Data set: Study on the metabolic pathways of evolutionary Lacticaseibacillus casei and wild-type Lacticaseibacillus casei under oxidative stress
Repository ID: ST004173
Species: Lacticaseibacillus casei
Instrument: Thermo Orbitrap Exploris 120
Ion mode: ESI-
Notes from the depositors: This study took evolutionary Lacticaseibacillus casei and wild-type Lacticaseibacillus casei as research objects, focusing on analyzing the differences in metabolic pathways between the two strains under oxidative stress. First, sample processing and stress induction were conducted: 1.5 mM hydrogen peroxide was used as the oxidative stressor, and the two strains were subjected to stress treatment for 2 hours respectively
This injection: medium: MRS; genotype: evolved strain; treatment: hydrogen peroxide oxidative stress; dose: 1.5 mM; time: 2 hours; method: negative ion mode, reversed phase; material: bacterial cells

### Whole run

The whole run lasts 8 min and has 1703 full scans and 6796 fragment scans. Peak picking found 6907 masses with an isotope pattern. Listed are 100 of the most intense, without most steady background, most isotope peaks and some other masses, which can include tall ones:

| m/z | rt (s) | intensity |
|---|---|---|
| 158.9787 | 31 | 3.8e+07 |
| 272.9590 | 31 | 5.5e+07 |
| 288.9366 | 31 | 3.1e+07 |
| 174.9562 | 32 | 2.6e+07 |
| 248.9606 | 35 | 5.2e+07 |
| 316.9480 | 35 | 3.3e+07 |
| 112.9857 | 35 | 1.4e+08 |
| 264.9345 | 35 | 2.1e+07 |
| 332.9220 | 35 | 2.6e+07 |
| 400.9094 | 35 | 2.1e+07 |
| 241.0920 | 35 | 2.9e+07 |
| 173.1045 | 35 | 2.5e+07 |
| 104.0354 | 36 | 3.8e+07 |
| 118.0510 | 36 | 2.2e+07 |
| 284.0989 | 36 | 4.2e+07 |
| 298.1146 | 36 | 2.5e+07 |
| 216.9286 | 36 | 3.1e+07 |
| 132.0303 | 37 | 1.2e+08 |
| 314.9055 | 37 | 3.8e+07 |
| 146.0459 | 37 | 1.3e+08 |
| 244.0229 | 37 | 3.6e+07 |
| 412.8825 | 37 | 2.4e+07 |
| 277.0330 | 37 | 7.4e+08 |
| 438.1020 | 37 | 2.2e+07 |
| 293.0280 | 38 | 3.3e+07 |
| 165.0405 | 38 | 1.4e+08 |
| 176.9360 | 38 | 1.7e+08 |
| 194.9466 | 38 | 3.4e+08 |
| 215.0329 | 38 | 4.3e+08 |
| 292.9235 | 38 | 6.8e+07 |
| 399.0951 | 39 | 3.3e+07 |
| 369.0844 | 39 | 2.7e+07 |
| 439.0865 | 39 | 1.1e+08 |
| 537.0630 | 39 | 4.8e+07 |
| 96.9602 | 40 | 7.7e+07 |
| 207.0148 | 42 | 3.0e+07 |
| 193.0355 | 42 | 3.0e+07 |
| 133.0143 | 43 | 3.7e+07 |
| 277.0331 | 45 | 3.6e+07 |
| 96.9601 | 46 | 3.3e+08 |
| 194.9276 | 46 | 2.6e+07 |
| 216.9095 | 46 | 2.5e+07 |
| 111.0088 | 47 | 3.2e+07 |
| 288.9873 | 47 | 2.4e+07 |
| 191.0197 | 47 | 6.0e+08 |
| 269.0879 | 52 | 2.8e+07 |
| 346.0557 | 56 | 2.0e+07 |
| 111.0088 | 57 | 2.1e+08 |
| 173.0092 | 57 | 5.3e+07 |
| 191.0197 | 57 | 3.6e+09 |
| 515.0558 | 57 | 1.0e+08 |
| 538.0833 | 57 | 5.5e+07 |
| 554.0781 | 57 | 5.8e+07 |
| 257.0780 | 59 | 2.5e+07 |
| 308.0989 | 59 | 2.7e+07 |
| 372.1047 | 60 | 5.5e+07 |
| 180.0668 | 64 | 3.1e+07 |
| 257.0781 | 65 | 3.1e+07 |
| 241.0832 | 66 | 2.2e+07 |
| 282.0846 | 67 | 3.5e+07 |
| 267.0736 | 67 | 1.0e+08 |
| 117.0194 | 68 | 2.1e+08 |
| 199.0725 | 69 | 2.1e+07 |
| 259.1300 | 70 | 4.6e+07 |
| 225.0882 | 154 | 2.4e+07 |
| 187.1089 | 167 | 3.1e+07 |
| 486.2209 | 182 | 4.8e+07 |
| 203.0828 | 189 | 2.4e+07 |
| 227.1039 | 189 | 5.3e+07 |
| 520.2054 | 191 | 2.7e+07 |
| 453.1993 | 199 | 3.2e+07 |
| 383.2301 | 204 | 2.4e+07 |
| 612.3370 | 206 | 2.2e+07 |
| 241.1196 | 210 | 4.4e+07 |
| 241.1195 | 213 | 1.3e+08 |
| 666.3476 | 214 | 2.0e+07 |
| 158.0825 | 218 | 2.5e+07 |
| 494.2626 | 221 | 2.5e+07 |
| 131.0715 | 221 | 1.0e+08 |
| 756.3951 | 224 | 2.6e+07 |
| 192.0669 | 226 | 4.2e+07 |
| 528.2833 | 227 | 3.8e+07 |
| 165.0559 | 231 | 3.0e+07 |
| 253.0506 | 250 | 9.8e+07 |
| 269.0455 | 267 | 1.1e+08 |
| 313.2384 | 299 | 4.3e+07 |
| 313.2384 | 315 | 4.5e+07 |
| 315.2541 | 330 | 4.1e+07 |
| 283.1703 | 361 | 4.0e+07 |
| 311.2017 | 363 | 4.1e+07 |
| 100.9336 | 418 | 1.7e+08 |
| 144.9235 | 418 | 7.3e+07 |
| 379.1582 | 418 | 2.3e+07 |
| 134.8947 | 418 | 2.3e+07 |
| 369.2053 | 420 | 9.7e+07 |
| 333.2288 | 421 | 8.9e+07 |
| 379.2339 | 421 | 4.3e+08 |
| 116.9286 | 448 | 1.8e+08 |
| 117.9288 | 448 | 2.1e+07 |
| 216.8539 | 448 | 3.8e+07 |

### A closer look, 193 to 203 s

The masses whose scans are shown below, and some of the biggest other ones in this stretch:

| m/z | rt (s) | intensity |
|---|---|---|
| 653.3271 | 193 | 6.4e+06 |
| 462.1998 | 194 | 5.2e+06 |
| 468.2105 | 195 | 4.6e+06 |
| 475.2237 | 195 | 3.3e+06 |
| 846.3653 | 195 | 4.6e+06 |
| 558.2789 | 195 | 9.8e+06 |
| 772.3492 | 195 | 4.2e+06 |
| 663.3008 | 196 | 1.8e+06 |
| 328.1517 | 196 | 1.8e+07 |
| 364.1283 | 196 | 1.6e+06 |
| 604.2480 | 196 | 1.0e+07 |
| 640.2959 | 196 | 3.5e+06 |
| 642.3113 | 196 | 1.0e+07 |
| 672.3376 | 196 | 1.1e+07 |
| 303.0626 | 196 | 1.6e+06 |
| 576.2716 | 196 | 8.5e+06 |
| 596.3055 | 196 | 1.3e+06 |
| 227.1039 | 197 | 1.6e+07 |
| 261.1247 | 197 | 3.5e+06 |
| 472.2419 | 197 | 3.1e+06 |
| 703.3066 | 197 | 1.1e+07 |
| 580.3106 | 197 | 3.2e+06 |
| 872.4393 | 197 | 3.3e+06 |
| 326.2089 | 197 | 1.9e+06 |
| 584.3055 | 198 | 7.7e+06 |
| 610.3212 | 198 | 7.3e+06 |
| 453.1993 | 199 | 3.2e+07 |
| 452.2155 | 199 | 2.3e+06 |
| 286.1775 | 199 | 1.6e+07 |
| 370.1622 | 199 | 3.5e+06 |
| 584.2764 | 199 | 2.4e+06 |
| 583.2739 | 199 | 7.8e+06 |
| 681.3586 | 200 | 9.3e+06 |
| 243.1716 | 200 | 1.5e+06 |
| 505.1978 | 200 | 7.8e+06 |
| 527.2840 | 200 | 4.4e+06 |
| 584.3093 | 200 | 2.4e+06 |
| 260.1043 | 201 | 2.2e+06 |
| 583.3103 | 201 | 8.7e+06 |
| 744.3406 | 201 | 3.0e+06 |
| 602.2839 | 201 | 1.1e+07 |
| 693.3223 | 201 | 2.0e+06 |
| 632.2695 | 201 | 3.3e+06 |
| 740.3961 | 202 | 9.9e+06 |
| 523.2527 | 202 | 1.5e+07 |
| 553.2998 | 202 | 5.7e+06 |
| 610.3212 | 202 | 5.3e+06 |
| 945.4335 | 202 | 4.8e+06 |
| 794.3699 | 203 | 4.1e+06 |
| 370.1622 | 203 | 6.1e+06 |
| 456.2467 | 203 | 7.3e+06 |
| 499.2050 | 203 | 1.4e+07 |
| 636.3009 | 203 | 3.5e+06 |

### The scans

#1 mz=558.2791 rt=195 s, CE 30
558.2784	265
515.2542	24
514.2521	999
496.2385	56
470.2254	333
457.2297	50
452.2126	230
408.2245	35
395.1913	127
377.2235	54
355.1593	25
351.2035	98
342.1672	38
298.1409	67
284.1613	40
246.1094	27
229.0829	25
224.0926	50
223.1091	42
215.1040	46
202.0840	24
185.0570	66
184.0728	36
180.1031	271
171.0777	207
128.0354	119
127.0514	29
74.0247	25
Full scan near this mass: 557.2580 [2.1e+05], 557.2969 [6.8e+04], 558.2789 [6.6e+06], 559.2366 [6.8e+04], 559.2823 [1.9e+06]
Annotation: C24H40N5O10-; most likely C24H41N5O10 as [M-H]-. No structure assigned.
Peak formulas, by exact mass:
- 558.2784 precursor
- 514.2521 C22H36N5O9- (loss of C2H4O)
- 470.2254 C20H32N5O8- (loss of C4H8O2)
- 457.2297 C20H33N4O8-
- 452.2126 C17H32N4O10-•
- 298.1409 C13H20N3O5-
- 284.1613 C13H22N3O4-
- 224.0926 C11H14NO4-
- 223.1091 C11H15N2O3-
- 215.1040 C9H15N2O4-
- 185.0570 C7H9N2O4-
- 180.1031 C10H14NO2-
- 171.0777 C7H11N2O3-
- 128.0354 C5H6NO3-

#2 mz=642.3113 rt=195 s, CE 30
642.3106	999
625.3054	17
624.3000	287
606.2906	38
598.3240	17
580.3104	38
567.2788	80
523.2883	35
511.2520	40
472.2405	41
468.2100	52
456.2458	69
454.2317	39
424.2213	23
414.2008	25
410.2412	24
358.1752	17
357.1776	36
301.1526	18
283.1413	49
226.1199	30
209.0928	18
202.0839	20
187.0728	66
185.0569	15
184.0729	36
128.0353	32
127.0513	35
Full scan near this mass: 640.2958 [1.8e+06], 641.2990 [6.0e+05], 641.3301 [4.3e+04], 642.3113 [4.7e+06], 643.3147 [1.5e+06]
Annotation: C27H44N7O11-; most likely C27H45N7O11 as [M-H]-. No structure assigned. Likely class: Carboxylic acids and derivatives.
Peak formulas, by exact mass:
- 642.3106 precursor
- 624.3000 C27H42N7O10- (loss of H2O)
- 606.2906 C27H40N7O9- (loss of 2 H2O)
- 580.3104 C26H42N7O8- (loss of CH2O3)
- 567.2788 C25H39N6O9- (loss of C2H5NO2)
- 511.2520 C22H35N6O8-
- 472.2405 C20H34N5O8-
- 468.2100 C20H30N5O8-
- 454.2317 C20H32N5O7-
- 424.2213 C19H30N5O6-
- 410.2412 C19H32N5O5-
- 301.1526 C12H21N4O5-
- 283.1413 C12H19N4O4-
- 226.1199 C10H16N3O3-
- 209.0928 C10H13N2O3-
- 187.0728 C7H11N2O4-
- 185.0569 C7H9N2O4-
- 184.0729 C7H10N3O3-
- 128.0353 C5H6NO3-
- 127.0513 C5H7N2O2-

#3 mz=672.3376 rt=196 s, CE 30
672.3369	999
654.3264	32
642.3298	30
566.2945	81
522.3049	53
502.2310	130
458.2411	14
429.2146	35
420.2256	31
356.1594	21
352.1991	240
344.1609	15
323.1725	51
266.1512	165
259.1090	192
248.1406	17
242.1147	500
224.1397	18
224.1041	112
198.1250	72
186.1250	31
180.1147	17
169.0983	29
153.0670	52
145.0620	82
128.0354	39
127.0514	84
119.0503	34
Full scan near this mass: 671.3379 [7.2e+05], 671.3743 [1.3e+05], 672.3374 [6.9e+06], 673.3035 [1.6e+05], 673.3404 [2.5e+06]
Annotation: C32H46N7O9-; most likely C32H47N7O9 as [M-H]-. No structure assigned.
Candidates for C32H47N7O9 [M-H]-, with the chance of each:
- CC(N)C(=O)NC(C(=O)N1CCCC1C(=O)NC(Cc1ccc(O)cc1)C(=O)N1CCCC1C(=O)NC(CCC(N)=O)C(=O)O)C(C)C 16%
- CC(=O)NC(CCCCN)C(=O)N1CCCC1C(=O)NC(Cc1ccc(O)cc1)C(=O)N1CCCC1C(=O)NC(CCC(N)=O)C(=O)O (in silico) 5%
- other 79%
Peak formulas, by exact mass:
- 672.3369 precursor
- 654.3264 C32H44N7O8- (loss of H2O)
- 566.2945 C25H40N7O8-
- 522.3049 C24H40N7O6-
- 502.2310 C24H32N5O7-
- 420.2256 C20H30N5O5-
- 352.1991 C16H26N5O4-
- 323.1725 C15H23N4O4-
- 266.1512 C13H20N3O3-
- 259.1090 C14H15N2O3-
- 242.1147 C10H16N3O4-
- 224.1041 C10H14N3O3-
- 198.1250 C9H16N3O2-
- 186.1250 C8H16N3O2-
- 169.0983 C8H13N2O2-
- 153.0670 C7H9N2O2-
- 145.0620 C5H9N2O3-
- 128.0354 C5H6NO3-
- 127.0514 C5H7N2O2-
- 119.0503 C8H7O-

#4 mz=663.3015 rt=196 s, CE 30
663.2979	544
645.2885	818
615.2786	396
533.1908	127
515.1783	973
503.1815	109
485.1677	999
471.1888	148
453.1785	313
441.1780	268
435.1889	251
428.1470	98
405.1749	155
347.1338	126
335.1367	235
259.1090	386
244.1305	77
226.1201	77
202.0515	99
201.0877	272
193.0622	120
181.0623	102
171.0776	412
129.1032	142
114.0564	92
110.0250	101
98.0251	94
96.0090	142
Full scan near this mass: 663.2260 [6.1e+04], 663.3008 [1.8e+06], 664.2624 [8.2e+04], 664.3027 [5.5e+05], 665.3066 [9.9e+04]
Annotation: C30H43N6O11-; most likely C30H44N6O11 as [M-H]-. No structure assigned. Likely class: Polypeptides.
Peak formulas, by exact mass:
- 663.2979 precursor
- 645.2885 C30H41N6O10- (loss of H2O)
- 615.2786 C29H39N6O9- (loss of CH4O2)
- 515.1783 C24H27N4O9-
- 503.1815 C28H27N2O7-
- 485.1677 C23H25N4O8-
- 453.1785 C23H25N4O6-
- 435.1889 C20H27N4O7-
- 428.1470 C21H22N3O7-
- 405.1749 C14H25N6O8-
- 347.1338 C13H21N3O8-•
- 335.1367 C15H19N4O5-
- 259.1090 C14H15N2O3-
- 244.1305 C10H18N3O4-
- 226.1201 C10H16N3O3-
- 202.0515 C11H8NO3-
- 201.0877 C8H13N2O4-
- 193.0622 C9H9N2O3-
- 181.0623 C8H9N2O3-
- 171.0776 C7H11N2O3-
- 129.1032 C6H13N2O-
- 114.0564 C5H8NO2-
- 110.0250 C5H4NO2-
- 98.0251 C4H4NO2-
- 96.0090 C4H2NO2-

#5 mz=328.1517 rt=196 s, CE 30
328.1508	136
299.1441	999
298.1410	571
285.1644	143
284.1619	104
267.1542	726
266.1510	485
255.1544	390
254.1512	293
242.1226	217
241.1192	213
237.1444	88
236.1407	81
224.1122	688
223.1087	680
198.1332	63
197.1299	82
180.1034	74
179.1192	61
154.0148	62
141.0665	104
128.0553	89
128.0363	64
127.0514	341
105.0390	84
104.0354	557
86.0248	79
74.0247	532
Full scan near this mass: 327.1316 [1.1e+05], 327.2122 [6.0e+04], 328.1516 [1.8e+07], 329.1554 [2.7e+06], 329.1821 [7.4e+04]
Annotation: C14H22N3O6-; most likely C14H23N3O6 as [M-H]-. No structure assigned. This scan alone may not settle the call.
Peak formulas, by exact mass:
- 328.1508 precursor
- 298.1410 C13H20N3O5- (loss of CH2O)
- 284.1619 C13H22N3O4- (loss of CO2)
- 266.1510 C13H20N3O3- (loss of CH2O3)
- 254.1512 C12H20N3O3- (loss of C2H2O3)
- 241.1192 C11H17N2O4- (loss of C3H5NO2)
- 236.1407 C12H18N3O2- (loss of C2H4O4)
- 223.1087 C11H15N2O3-
- 197.1299 C10H17N2O2-
- 180.1034 C10H14NO2-
- 179.1192 C10H15N2O-
- 154.0148 C6H4NO4-
- 141.0665 C6H9N2O2-
- 128.0363 C5H6NO3-
- 127.0514 C5H7N2O2-
- 104.0354 C3H6NO3-
- 86.0248 C3H4NO2-
- 74.0247 C2H4NO2-

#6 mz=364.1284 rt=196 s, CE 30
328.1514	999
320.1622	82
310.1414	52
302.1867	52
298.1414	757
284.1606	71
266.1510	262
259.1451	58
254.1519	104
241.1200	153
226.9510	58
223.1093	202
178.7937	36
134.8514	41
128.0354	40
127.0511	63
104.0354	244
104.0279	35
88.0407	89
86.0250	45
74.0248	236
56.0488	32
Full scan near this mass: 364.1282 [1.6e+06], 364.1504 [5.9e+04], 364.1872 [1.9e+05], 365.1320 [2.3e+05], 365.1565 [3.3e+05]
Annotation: Elutes with scan 5, and the two masses fit one molecule, C14H23N3O6, as [M-H]- there and [M+Cl]- here. That would make the ion C14H23ClN3O6-.
Candidates for C14H23N3O6 [M+Cl]-, with the chance of each:
- CCC(C)C(NC(=O)C1CCC(=O)N1)C(=O)NC(CO)C(=O)O (in silico) 9%
- CC(C)CC(NC(=O)C1CCC(=O)N1)C(=O)NC(CO)C(=O)O (in silico) 6%
- other 85%
Peak formulas, by exact mass:
- 328.1514 C14H22N3O6- (loss of HCl)
- 310.1414 C14H20N3O5-
- 298.1414 C13H20N3O5- (loss of CH3ClO)
- 266.1510 C13H20N3O3- (loss of CH3ClO3)
- 254.1519 C12H20N3O3-
- 241.1200 C11H17N2O4-
- 223.1093 C11H15N2O3-
- 127.0511 C5H7N2O2-
- 104.0354 C3H6NO3-
- 88.0407 C3H6NO2-
- 86.0250 C3H4NO2-
- 74.0248 C2H4NO2-

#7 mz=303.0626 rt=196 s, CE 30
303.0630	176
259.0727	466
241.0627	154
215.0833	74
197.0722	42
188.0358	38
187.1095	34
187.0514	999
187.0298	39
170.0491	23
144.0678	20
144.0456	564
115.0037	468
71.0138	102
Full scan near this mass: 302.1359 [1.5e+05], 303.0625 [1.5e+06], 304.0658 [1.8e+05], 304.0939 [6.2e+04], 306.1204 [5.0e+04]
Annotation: Composition C14H11N2O6-; not identified further.
Peak formulas, by exact mass:
- 303.0630 precursor
- 259.0727 C13H11N2O4- (loss of CO2)
- 241.0627 C13H9N2O3- (loss of CH2O3)
- 215.0833 C12H11N2O2- (loss of C2O4)
- 197.0722 C12H9N2O-
- 187.0514 C10H7N2O2-
- 144.0456 C9H6NO-
- 115.0037 C4H3O4-
- 71.0138 C3H3O2-

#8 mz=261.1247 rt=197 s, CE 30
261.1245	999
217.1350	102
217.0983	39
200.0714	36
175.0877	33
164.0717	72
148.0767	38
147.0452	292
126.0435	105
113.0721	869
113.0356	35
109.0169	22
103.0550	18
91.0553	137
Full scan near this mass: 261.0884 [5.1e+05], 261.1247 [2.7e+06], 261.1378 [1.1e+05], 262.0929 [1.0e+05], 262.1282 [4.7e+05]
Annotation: Composition C14H17N2O3-; not identified further. Likely class: Carboxylic acids and derivatives. Possibly formed in the source.
Peak formulas, by exact mass:
- 261.1245 precursor
- 217.1350 C13H17N2O- (loss of CO2)
- 217.0983 C12H13N2O2- (loss of C2H4O)
- 200.0714 C12H10NO2- (loss of C2H7NO)
- 164.0717 C9H10NO2- (loss of C5H7NO)
- 148.0767 C9H10NO-
- 147.0452 C9H7O2-
- 126.0435 C5H6N2O2-•
- 113.0721 C5H9N2O-
- 113.0356 C4H5N2O2-
- 91.0553 C7H7-

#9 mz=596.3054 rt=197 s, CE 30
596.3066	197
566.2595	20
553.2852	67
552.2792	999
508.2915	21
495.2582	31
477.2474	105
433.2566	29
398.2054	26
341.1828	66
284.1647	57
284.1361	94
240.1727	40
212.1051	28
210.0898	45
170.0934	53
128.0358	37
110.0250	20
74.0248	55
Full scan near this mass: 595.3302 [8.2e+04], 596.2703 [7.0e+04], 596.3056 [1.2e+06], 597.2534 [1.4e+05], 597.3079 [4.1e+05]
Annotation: C26H42N7O9-; most likely C26H43N7O9 as [M-H]-. No structure assigned. Likely class: Polypeptides.
Peak formulas, by exact mass:
- 596.3066 precursor
- 552.2792 C24H38N7O8- (loss of C2H4O)
- 477.2474 C22H33N6O6-
- 170.0934 C7H12N3O2-
- 74.0248 C2H4NO2-

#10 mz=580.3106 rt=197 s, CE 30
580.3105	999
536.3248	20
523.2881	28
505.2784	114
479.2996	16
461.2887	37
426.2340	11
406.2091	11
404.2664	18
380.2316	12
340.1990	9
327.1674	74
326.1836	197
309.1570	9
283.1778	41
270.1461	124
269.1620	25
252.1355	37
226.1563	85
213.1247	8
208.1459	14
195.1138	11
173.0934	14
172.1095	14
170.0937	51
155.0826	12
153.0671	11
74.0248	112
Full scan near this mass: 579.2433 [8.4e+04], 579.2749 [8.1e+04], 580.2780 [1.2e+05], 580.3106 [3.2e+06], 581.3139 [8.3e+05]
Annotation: Comes out with scan 2, whose fragments include this mass, so it may be a piece formed before the scan. Without that clue: C26H42N7O8-; most likely C26H43N7O8 as [M-H]-. No structure assigned. Likely class: Polypeptides.
Peak formulas, by exact mass:
- 580.3105 precursor
- 523.2881 C24H39N6O7- (loss of C2H3NO)
- 505.2784 C24H37N6O6- (loss of C2H5NO2)
- 479.2996 C23H39N6O5-
- 461.2887 C23H37N6O4-
- 406.2091 C19H28N5O5-
- 340.1990 C15H26N5O4-
- 327.1674 C14H23N4O5-
- 326.1836 C14H24N5O4-
- 309.1570 C14H21N4O4-
- 283.1778 C13H23N4O3-
- 270.1461 C12H20N3O4-
- 269.1620 C12H21N4O3-
- 252.1355 C12H18N3O3-
- 226.1563 C11H20N3O2-
- 213.1247 C10H17N2O3-
- 208.1459 C11H18N3O-
- 195.1138 C10H15N2O2-
- 173.0934 C7H13N2O3-
- 172.1095 C7H14N3O2-
- 170.0937 C7H12N3O2-
- 155.0826 C7H11N2O2-
- 153.0671 C7H9N2O2-
- 74.0248 C2H4NO2-

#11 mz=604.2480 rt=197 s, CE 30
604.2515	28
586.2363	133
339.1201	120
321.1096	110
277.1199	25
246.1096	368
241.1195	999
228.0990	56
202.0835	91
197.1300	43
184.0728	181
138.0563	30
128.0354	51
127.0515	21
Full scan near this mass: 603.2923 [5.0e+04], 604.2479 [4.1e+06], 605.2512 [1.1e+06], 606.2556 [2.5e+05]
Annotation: C24H38N5O13-; most likely C24H39N5O13 as [M-H]-. No structure assigned. Likely class: Carboxylic acids and derivatives.
Peak formulas, by exact mass:
- 604.2515 precursor
- 586.2363 C24H36N5O12- (loss of H2O)
- 339.1201 C15H19N2O7-
- 321.1096 C15H17N2O6-
- 246.1096 C9H16N3O5-
- 241.1195 C11H17N2O4-
- 228.0990 C9H14N3O4-
- 202.0835 C7H12N3O4-
- 197.1300 C10H17N2O2-
- 184.0728 C7H10N3O3-
- 128.0354 C5H6NO3-

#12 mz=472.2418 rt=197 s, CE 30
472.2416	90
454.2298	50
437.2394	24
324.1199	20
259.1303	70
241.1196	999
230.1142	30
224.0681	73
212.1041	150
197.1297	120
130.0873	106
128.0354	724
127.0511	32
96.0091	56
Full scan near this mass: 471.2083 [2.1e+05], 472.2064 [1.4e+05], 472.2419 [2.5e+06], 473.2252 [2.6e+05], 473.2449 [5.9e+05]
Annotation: Comes out with scan 2, whose fragments include this mass, so it may be a piece formed before the scan. Going by this scan only: C20H34N5O8-; most likely C20H35N5O8 as [M-H]-. No structure assigned.
Candidates for C20H35N5O8 [M-H]-, with the chance of each:
- CC(C)CC(NC(=O)C(CCC(=O)O)NC(=O)C(CC(N)=O)NC(=O)C(N)C(C)C)C(=O)O (in silico) 6%
- CCC(C)C(NC(=O)C(CCC(=O)O)NC(=O)C(CC(N)=O)NC(=O)C(N)C(C)C)C(=O)O (in silico) 5%
- other 89%
Peak formulas, by exact mass:
- 472.2416 precursor
- 454.2298 C20H32N5O7- (loss of H2O)
- 259.1303 C11H19N2O5-
- 241.1196 C11H17N2O4-
- 224.0681 C9H10N3O4-
- 212.1041 C9H14N3O3-
- 197.1297 C10H17N2O2-
- 130.0873 C6H12NO2-
- 128.0354 C5H6NO3-
- 96.0091 C4H2NO2-

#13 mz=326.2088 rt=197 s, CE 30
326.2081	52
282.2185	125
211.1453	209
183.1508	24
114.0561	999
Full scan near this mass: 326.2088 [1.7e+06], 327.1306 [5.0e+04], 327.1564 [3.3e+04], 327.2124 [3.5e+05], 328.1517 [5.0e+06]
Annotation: Composition C16H28N3O4-; not identified further. Likely class: Carboxylic acids and derivatives.
Peak formulas, by exact mass:
- 326.2081 precursor
- 282.2185 C15H28N3O2- (loss of CO2)
- 211.1453 C11H19N2O2-
- 114.0561 C5H8NO2-

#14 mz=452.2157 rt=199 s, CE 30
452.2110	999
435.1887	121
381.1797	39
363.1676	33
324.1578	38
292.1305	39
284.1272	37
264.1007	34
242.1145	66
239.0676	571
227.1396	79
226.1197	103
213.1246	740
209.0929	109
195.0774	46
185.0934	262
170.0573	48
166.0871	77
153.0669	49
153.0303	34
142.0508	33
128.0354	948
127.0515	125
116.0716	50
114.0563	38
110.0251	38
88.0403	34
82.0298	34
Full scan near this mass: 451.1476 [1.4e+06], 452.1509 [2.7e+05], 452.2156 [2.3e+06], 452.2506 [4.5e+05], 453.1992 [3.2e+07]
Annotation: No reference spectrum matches. Formula candidates: C20H30N5O7-, score 0.78. If right, neutral C20H31N5O7, [M-H]-. Assuming C20H30N5O7-: fragments: 435.1887 C20H27N4O7-, 292.1305 C14H18N3O4-, 242.1145 C10H16N3O4-, 239.0676 C10H11N2O5-, 227.1396 C11H19N2O3-, 226.1197 C10H16N3O3-, 213.1246 C10H17N2O3-, 209.0929 C10H13N2O3-, 195.0774 C9H11N2O3-, 185.0934 C8H13N2O3-, 170.0573 C6H8N3O3-, 166.0871 C9H12NO2-, 153.0669 C7H9N2O2-, 128.0354 C5H6NO3-, 127.0515 C5H7N2O2-, 116.0716 C5H10NO2-. Precursor loses NH3 to 435.1887.

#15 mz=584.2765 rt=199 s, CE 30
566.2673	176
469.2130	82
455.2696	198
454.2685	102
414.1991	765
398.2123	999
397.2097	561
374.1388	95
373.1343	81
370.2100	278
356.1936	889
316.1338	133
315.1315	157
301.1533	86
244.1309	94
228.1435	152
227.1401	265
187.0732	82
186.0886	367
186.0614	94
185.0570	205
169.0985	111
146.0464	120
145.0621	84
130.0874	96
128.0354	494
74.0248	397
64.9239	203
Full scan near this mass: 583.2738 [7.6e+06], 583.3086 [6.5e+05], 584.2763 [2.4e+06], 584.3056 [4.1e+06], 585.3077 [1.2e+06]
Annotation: C25H39N6O10-; most likely C25H40N6O10 as [M-H]-. No structure assigned. What was isolated is the M+1 isotope of that ion. The spectrum may be mixed.

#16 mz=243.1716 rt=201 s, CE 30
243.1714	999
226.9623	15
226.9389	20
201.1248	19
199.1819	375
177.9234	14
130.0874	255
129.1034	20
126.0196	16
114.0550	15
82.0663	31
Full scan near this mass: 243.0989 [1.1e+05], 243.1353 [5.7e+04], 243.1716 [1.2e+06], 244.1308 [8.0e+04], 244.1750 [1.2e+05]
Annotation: C12H23N2O3-; most likely C12H24N2O3 as [M-H]-. No structure assigned. Likely class: Carboxylic acids and derivatives.
Peak formulas, by exact mass:
- 243.1714 precursor
- 201.1248 C9H17N2O3- (loss of C3H6)
- 199.1819 C11H23N2O- (loss of CO2)
- 130.0874 C6H12NO2-
- 129.1034 C6H13N2O-
- 126.0196 C5H4NO3-
- 82.0663 C5H8N-

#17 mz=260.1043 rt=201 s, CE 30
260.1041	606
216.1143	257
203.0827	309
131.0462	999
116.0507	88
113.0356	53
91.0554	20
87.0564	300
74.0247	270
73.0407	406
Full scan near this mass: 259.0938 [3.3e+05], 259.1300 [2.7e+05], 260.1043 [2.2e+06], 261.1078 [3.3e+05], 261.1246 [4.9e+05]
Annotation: [M-H]- of C13H15N3O3; probably Glycyl-tryptophan, NCC(=O)NC(Cc1c[nH]c2ccccc12)C(=O)O or a near isomer. Likely class: Carboxylic acids and derivatives.
Peak formulas, by exact mass:
- 260.1041 precursor
- 216.1143 C12H14N3O- (loss of CO2)
- 203.0827 C11H11N2O2- (loss of C2H3NO)
- 131.0462 C4H7N2O3-
- 116.0507 C8H6N-
- 113.0356 C4H5N2O2-
- 87.0564 C3H7N2O-
- 74.0247 C2H4NO2-
- 73.0407 C2H5N2O-

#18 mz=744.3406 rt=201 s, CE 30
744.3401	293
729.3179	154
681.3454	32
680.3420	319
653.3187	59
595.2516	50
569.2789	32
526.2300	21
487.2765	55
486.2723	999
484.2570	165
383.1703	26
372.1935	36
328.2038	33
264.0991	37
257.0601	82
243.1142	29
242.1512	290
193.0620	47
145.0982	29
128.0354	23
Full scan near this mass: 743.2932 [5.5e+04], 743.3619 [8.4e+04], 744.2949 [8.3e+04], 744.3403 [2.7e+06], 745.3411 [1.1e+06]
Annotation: C35H50N7O9S-; most likely C35H51N7O9S as [M-H]-. No structure assigned.
Candidates for C35H51N7O9S [M-H]-, with the chance of each:
- CS(=O)CCC(NC(=O)C1CCC(=O)N1)C(=O)N1CCCC1C(=O)NC(Cc1ccccc1)C(=O)N1CCCC1C(=O)NC(CCCCN)C(=O)O (in silico) 17%
- other 83%
Peak formulas, by exact mass:
- 744.3401 precursor
- 729.3179 C34H47N7O9S-•
- 680.3420 C34H46N7O8- (loss of CH4OS)
- 653.3187 C34H45N4O9- (loss of CH5N3S)
- 242.1512 C11H20N3O3-
- 193.0620 C9H9N2O3-

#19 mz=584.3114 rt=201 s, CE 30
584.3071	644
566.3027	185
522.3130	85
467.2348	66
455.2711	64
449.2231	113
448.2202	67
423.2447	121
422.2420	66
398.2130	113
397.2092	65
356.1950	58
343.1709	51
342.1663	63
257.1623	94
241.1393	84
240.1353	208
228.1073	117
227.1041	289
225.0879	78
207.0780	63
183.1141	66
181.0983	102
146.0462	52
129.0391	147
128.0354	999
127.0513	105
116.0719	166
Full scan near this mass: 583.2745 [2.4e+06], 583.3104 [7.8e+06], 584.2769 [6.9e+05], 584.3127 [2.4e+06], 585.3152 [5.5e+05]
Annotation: C26H43N6O9-; most likely C26H44N6O9 as [M-H]-. No structure assigned. What was isolated is the M+1 isotope of that ion.

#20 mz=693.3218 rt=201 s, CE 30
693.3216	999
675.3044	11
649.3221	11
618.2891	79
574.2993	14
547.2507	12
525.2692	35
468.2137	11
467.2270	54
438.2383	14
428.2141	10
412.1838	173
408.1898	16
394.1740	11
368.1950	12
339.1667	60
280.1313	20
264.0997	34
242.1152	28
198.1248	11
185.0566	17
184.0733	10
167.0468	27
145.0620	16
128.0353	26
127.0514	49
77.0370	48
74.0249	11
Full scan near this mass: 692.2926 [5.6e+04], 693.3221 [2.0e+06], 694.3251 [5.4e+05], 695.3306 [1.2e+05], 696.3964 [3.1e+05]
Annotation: Best ion formula, uncertain: C30H45N8O11-.
Peak formulas, by exact mass:
- 693.3216 precursor
- 618.2891 C28H40N7O9- (loss of C2H5NO2)
- 547.2507 C25H35N6O8-
- 468.2137 C25H30N3O6-
- 467.2270 C20H31N6O7-
- 408.1898 C18H26N5O6-
- 394.1740 C17H24N5O6-
- 368.1950 C16H26N5O5-
- 198.1248 C9H16N3O2-
- 185.0566 C7H9N2O4-
- 184.0733 C7H10N3O3-
- 167.0468 C7H7N2O3-
- 145.0620 C5H9N2O3-
- 128.0353 C5H6NO3-
- 127.0514 C5H7N2O2-
- 74.0249 C2H4NO2-

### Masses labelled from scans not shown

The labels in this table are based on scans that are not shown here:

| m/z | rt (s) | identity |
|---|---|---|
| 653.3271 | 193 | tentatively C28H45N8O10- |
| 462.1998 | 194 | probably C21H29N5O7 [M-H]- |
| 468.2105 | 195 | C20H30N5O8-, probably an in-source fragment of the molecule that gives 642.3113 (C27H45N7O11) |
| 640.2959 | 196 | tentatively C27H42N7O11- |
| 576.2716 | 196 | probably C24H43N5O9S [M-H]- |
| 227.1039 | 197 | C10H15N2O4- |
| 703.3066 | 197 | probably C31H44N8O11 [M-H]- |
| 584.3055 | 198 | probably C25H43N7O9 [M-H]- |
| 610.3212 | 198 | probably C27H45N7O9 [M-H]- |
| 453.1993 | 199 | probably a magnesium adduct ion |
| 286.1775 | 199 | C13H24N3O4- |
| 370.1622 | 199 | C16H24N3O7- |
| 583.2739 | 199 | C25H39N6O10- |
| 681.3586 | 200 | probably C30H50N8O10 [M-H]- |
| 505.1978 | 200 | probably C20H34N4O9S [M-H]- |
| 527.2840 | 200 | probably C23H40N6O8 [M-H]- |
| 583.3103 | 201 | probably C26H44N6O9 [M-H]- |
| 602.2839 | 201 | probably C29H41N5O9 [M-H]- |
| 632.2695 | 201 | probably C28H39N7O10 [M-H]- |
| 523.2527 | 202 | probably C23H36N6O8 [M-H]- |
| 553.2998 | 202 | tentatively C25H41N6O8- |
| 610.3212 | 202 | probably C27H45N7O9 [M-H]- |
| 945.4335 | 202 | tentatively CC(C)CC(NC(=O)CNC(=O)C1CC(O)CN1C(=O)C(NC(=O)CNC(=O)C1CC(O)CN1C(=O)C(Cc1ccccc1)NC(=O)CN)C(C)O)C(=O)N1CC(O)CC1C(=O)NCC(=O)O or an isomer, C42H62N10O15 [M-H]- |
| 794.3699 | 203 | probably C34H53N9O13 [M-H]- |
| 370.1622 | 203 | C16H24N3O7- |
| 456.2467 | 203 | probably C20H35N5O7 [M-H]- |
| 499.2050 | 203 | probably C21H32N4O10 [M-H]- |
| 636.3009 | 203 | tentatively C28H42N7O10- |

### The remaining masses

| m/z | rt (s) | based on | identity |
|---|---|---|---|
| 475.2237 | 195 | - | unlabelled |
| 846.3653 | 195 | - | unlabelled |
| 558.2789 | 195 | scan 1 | probably C24H41N5O10 [M-H]- |
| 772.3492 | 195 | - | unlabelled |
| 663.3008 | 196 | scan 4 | probably C30H44N6O11 [M-H]- |
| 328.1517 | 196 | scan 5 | probably C14H23N3O6 [M-H]- |
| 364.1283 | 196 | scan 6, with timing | probably [M+Cl]- of the molecule that gives 328.1517 (C14H23N3O6) |
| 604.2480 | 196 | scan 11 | probably C24H39N5O13 [M-H]- |
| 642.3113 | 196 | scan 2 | probably C27H45N7O11 [M-H]- |
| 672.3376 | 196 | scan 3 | probably C32H47N7O9 [M-H]- |
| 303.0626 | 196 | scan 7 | C14H11N2O6- |
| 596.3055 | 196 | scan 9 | probably C26H43N7O9 [M-H]- |
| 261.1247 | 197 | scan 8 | C14H17N2O3- |
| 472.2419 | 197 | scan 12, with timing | C20H34N5O8-, probably an in-source fragment of the molecule that gives 642.3113 (C27H45N7O11) |
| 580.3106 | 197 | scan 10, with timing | C26H42N7O8-, probably an in-source fragment of the molecule that gives 642.3113 (C27H45N7O11) |
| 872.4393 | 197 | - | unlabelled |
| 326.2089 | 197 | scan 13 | C16H28N3O4- |
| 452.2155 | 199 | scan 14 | unlabelled |
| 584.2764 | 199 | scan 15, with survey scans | probably an isotope peak of 583.2739 |
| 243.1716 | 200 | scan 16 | probably C12H24N2O3 [M-H]- |
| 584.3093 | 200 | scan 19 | perhaps an isotope peak of C26H43N6O9- |
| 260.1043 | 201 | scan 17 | likely Glycyl-tryptophan or an isomer, C13H15N3O3 [M-H]- |
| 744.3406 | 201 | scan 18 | probably C35H51N7O9S [M-H]- |
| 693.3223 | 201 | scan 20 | tentatively C30H45N8O11- |
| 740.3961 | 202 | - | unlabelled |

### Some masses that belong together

- At 196 s, 2 masses probably come from one molecule, C14H23N3O6: 328.1517 [M-H]- and 364.1283 [M+Cl]-.
- At 196 s, 4 masses probably come from one molecule, C27H45N7O11: 642.3113 [M-H]-, 468.2105 fragment, 472.2419 fragment and 580.3106 fragment.